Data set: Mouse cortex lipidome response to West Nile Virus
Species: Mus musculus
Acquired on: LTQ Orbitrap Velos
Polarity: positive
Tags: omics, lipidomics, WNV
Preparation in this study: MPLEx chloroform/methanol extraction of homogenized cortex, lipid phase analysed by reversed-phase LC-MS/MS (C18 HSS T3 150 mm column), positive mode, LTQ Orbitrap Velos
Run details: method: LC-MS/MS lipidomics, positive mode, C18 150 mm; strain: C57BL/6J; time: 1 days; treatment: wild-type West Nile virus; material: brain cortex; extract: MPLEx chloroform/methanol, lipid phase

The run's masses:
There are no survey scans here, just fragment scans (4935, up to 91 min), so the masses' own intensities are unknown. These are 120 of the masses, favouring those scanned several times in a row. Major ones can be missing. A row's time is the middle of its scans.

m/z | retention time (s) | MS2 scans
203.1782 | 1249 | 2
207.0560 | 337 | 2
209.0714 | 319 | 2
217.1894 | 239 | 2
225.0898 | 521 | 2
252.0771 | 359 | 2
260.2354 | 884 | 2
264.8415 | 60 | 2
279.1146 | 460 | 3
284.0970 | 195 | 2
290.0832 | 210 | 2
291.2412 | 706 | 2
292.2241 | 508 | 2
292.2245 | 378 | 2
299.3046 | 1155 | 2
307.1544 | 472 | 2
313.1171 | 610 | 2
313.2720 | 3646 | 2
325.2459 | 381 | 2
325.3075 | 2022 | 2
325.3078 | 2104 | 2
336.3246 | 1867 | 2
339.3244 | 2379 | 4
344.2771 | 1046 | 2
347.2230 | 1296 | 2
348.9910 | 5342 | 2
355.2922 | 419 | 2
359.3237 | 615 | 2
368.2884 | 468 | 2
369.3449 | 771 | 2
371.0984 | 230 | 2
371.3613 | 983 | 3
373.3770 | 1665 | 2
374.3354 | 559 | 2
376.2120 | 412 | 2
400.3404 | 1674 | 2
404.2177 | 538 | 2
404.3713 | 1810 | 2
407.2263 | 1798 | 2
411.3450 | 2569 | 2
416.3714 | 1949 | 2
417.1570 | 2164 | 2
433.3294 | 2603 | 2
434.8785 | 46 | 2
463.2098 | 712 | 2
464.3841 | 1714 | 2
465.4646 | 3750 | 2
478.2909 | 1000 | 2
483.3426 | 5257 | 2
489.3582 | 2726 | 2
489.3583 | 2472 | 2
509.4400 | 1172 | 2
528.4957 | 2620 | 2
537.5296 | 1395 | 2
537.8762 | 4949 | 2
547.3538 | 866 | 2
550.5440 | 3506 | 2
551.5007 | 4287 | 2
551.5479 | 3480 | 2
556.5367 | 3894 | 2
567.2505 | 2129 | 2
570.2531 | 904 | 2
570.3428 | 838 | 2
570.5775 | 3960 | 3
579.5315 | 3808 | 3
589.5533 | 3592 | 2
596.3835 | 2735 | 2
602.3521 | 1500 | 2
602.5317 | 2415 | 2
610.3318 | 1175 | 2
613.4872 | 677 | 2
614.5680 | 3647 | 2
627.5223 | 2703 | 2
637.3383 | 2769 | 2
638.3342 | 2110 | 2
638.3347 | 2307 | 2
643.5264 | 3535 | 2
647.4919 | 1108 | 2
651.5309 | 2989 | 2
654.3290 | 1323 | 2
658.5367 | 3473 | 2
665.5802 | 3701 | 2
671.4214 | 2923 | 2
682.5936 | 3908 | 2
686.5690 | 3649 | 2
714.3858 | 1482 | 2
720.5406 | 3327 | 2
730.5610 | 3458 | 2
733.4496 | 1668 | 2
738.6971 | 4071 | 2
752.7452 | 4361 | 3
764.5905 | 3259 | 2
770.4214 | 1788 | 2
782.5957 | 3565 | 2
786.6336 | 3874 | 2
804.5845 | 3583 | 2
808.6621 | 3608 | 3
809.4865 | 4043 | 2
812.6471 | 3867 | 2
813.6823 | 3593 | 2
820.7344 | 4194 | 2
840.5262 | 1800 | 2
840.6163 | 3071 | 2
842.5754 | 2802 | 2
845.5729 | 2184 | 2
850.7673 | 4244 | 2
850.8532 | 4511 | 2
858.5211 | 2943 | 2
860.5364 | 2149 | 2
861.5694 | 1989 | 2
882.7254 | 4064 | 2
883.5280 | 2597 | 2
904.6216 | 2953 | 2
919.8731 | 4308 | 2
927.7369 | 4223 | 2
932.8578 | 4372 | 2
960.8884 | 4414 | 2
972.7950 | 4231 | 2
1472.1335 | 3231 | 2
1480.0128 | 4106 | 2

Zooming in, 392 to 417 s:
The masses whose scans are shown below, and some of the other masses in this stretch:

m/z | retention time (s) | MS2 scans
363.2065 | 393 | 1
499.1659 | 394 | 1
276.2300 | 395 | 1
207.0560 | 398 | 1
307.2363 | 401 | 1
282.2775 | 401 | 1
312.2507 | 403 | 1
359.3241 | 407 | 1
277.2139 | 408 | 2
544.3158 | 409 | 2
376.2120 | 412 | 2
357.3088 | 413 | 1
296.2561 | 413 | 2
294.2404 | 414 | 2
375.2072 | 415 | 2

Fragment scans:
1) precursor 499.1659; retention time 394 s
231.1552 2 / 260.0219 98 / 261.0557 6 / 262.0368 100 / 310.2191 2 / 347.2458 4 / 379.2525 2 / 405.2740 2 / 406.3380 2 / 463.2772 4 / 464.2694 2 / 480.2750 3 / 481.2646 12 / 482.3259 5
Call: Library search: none. Formula: undetermined.

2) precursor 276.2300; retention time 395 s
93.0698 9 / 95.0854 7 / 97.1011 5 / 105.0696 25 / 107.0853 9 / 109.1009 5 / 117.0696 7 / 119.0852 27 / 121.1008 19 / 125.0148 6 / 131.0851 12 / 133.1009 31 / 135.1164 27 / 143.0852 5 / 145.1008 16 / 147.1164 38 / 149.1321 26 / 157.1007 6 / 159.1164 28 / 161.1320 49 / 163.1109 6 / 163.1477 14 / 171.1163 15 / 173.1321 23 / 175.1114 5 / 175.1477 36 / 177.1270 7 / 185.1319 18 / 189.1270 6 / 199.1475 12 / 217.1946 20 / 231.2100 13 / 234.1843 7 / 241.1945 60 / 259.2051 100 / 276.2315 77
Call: The ion is C18H30NO+. Estimated probability 0.98.
Assigned peaks:
93.0698: C7H9+
95.0854: C7H11+
97.1011: C7H13+
105.0696: C8H9+
107.0853: C8H11+
109.1009: C8H13+
117.0696: C9H9+
119.0852: C9H11+
121.1008: C9H13+
131.0851: C10H11+
133.1009: C10H13+
135.1164: C10H15+
143.0852: C11H11+
145.1008: C11H13+
147.1164: C11H15+
149.1321: C11H17+
159.1164: C12H15+
161.1320: C12H17+
163.1109: C11H15O+
163.1477: C12H19+
173.1321: C13H17+
175.1114: C12H15O+
175.1477: C13H19+
177.1270: C12H17O+ (loss of C6H13N)
189.1270: C13H17O+ (loss of C5H13N)
199.1475: C15H19+
217.1946: C16H25+ (loss of C2H5NO)
231.2100: C17H27+ (loss of CH3NO)
234.1843: C15H24NO+ (loss of C3H6)
241.1945: C18H25+ (loss of H2O + NH3)
259.2051: C18H27O+ (loss of NH3)
276.2315: precursor

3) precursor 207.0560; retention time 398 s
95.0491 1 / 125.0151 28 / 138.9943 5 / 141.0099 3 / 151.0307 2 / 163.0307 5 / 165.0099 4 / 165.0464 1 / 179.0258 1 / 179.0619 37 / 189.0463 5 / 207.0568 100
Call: The ion is C12H12ClO+. Possibly formed in the source. Estimated probability 0.99.
Assigned peaks:
125.0151: C7H6Cl+ (loss of C5H6O)
138.9943: C7H4ClO+ (loss of C5H8)
141.0099: C7H6ClO+ (loss of C5H6)
151.0307: C9H8Cl+ (loss of C3H4O)
163.0307: C10H8Cl+ (loss of C2H4O)
165.0099: C9H6ClO+ (loss of C3H6)
179.0619: C11H12Cl+ (loss of CO)
189.0463: C12H10Cl+ (loss of H2O)
207.0568: precursor

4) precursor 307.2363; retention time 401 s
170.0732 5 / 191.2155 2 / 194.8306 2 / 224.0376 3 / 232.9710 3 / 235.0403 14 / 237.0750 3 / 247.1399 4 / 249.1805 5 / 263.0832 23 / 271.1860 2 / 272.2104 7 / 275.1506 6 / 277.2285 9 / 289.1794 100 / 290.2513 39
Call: Ion formula probably C18H31N2O2+. Much of the strong signal is not assigned to this ion.

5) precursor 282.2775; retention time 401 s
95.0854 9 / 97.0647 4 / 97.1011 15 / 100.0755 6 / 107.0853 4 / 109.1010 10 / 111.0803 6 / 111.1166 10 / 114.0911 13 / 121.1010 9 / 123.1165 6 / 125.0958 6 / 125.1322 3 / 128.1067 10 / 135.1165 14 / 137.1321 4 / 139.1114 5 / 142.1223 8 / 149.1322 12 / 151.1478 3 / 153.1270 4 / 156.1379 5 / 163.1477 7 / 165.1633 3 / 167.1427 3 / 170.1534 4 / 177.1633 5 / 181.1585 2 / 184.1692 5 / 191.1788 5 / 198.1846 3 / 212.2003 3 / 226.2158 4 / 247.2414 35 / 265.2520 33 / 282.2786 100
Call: Tentatively the lipid FA 18:1 amide (C18H35NO, [M+H]+). Estimated probability 0.53.
Assigned peaks:
95.0854: C7H11+
97.0647: C6H9O+
97.1011: C7H13+
100.0755: C5H10NO+
107.0853: C8H11+
109.1010: C8H13+
111.0803: C7H11O+
111.1166: C8H15+
114.0911: C6H12NO+
121.1010: C9H13+
123.1165: C9H15+
125.0958: C8H13O+
125.1322: C9H17+
128.1067: C7H14NO+
135.1165: C10H15+
137.1321: C10H17+
139.1114: C9H15O+
142.1223: C8H16NO+
149.1322: C11H17+
151.1478: C11H19+
153.1270: C10H17O+
156.1379: C9H18NO+
165.1633: C12H21+
167.1427: C11H19O+
170.1534: C10H20NO+
181.1585: C12H21O+
184.1692: C11H22NO+ (loss of C7H14)
198.1846: C12H24NO+ (loss of C6H12)
212.2003: C13H26NO+ (loss of C5H10)
226.2158: C14H28NO+ (loss of C4H8)
247.2414: C18H31+ (loss of H2O + NH3)
265.2520: C18H33O+ (loss of NH3)
282.2786: precursor

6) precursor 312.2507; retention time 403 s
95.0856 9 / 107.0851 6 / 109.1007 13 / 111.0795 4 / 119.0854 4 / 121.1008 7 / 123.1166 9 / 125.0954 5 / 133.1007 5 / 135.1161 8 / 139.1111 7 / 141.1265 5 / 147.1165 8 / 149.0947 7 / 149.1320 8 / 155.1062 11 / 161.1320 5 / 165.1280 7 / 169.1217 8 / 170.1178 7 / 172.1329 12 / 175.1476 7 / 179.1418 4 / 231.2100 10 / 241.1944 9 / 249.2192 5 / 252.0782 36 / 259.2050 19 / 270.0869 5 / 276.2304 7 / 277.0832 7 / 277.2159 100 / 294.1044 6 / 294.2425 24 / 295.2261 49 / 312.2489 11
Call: The ion is C18H34NO3+. Estimated probability 1.00.
Assigned peaks:
95.0856: C7H11+
107.0851: C8H11+
109.1007: C8H13+
119.0854: C9H11+
121.1008: C9H13+
123.1166: C9H15+
125.0954: C8H13O+
133.1007: C10H13+
135.1161: C10H15+
139.1111: C9H15O+
141.1265: C9H17O+
147.1165: C11H15+
149.1320: C11H17+
155.1062: C9H15O2+
161.1320: C12H17+
165.1280: C11H17O+
169.1217: C10H17O2+
170.1178: C9H16NO2+
172.1329: C9H18NO2+
179.1418: C12H19O+
231.2100: C17H27+
241.1944: C18H25+
259.2050: C18H27O+ (loss of 2 H2O + NH3)
276.2304: C18H30NO+ (loss of 2 H2O)
277.2159: C18H29O2+ (loss of H2O + NH3)
294.2425: C18H32NO2+ (loss of H2O)
295.2261: C18H31O3+ (loss of NH3)

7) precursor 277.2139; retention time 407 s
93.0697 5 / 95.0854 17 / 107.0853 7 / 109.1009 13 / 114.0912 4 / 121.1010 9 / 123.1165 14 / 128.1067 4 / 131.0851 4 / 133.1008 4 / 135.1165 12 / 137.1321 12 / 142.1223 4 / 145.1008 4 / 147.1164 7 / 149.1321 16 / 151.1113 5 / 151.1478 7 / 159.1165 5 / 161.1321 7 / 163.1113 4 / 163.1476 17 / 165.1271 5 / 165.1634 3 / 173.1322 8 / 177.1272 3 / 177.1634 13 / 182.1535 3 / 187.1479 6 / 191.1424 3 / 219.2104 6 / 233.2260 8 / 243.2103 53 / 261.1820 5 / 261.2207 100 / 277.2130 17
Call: The ion is C18H29O2+.

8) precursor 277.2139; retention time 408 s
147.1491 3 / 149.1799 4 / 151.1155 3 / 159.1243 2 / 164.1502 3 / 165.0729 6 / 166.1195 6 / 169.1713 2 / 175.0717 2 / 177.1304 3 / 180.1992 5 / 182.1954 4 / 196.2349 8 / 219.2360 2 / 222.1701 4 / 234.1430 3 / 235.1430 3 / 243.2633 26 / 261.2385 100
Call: The ion is C18H29O2+. This scan alone may not settle the call. Much of the strong signal is not assigned to this ion.

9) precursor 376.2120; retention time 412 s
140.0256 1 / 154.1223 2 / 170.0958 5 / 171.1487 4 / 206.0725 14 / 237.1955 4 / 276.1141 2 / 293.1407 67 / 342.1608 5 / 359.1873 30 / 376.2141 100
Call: Ion C21H31ClN3O+, likely [M+H]+ of C21H30ClN3O; structure open. Estimated probability 0.78.
Assigned peaks:
170.0958: C12H12N+
171.1487: C9H19N2O+
206.0725: C12H13ClN+
237.1955: C14H25N2O+
293.1407: C16H22ClN2O+ (loss of C5H9N)
359.1873: C21H28ClN2O+ (loss of NH3)
376.2141: precursor

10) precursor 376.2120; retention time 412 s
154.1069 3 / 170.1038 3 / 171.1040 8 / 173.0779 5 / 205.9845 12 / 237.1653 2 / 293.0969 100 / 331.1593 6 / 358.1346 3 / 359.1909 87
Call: Ion formula probably C21H31ClN3O+. This scan alone may not settle the call.

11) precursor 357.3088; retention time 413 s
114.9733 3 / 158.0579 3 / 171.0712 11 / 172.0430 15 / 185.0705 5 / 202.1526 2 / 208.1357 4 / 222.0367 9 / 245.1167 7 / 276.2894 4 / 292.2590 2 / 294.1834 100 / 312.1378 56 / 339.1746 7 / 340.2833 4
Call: Ion formula probably C20H41N2O3+. This scan alone may not settle the call. Much of the strong signal is not assigned to this ion.

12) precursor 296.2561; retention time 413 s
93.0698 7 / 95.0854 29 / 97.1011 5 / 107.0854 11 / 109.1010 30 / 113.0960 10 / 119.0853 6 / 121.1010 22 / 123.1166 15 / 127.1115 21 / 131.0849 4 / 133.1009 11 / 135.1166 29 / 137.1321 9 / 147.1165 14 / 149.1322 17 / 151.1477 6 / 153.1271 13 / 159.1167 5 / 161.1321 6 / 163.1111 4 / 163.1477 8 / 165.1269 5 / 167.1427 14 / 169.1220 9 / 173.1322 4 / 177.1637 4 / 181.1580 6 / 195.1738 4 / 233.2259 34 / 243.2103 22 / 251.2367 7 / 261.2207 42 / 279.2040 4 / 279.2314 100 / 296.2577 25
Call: The ion is C18H34NO2+. Estimated probability 1.00.
Assigned peaks:
93.0698: C7H9+
95.0854: C7H11+
97.1011: C7H13+
107.0854: C8H11+
109.1010: C8H13+
113.0960: C7H13O+
119.0853: C9H11+
121.1010: C9H13+
123.1166: C9H15+
127.1115: C8H15O+
133.1009: C10H13+
135.1166: C10H15+
137.1321: C10H17+
147.1165: C11H15+
149.1322: C11H17+
151.1477: C11H19+
153.1271: C10H17O+
159.1167: C12H15+
161.1321: C12H17+
163.1477: C12H19+
165.1269: C11H17O+
167.1427: C11H19O+
169.1220: C10H17O2+
177.1637: C13H21+
181.1580: C12H21O+
195.1738: C13H23O+
233.2259: C17H29+ (loss of CH5NO2)
243.2103: C18H27+ (loss of 2 H2O + NH3)
251.2367: C17H31O+ (loss of CH3NO)
261.2207: C18H29O+ (loss of H2O + NH3)
279.2314: C18H31O2+ (loss of NH3)
296.2577: precursor

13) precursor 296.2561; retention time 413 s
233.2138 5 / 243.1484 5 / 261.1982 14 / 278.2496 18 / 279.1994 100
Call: The ion is C18H34NO2+. This scan alone may not settle the call. Much of the strong signal is not assigned to this ion.

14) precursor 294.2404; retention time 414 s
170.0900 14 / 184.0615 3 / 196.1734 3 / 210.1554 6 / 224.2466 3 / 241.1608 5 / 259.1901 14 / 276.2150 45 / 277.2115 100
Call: The ion is C18H32NO2+. This scan alone may not settle the call.

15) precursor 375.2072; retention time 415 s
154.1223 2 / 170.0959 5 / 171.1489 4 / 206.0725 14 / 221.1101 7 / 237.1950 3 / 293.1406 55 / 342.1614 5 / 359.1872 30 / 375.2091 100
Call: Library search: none. Formula: undetermined. Fragments with one fitting formula: 171.1489 C9H19N2O+, 170.0959 C12H12N+.

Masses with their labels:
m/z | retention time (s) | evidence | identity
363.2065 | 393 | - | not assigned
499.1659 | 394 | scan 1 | not assigned
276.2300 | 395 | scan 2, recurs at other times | C18H30NO+ (perhaps background, or a peak's tail)
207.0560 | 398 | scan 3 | C12H12ClO+
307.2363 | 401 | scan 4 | tentatively C18H31N2O2+ (the spectrum may be mixed)
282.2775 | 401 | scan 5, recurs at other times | tentatively FA 18:1 amide, C18H35NO [M+H]+, usually a lab contaminant (perhaps background, or a peak's tail)
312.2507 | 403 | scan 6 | C18H34NO3+
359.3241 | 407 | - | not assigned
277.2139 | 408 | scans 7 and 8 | probably C18H29O2+
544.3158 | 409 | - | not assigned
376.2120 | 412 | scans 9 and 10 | probably C21H30ClN3O [M+H]+
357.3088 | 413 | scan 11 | tentatively C20H41N2O3+ (the spectrum may be mixed)
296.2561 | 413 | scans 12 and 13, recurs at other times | C18H34NO2+ (perhaps background, or a peak's tail)
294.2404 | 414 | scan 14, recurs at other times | probably C18H32NO2+ (perhaps background, or a peak's tail)
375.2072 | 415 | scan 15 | not assigned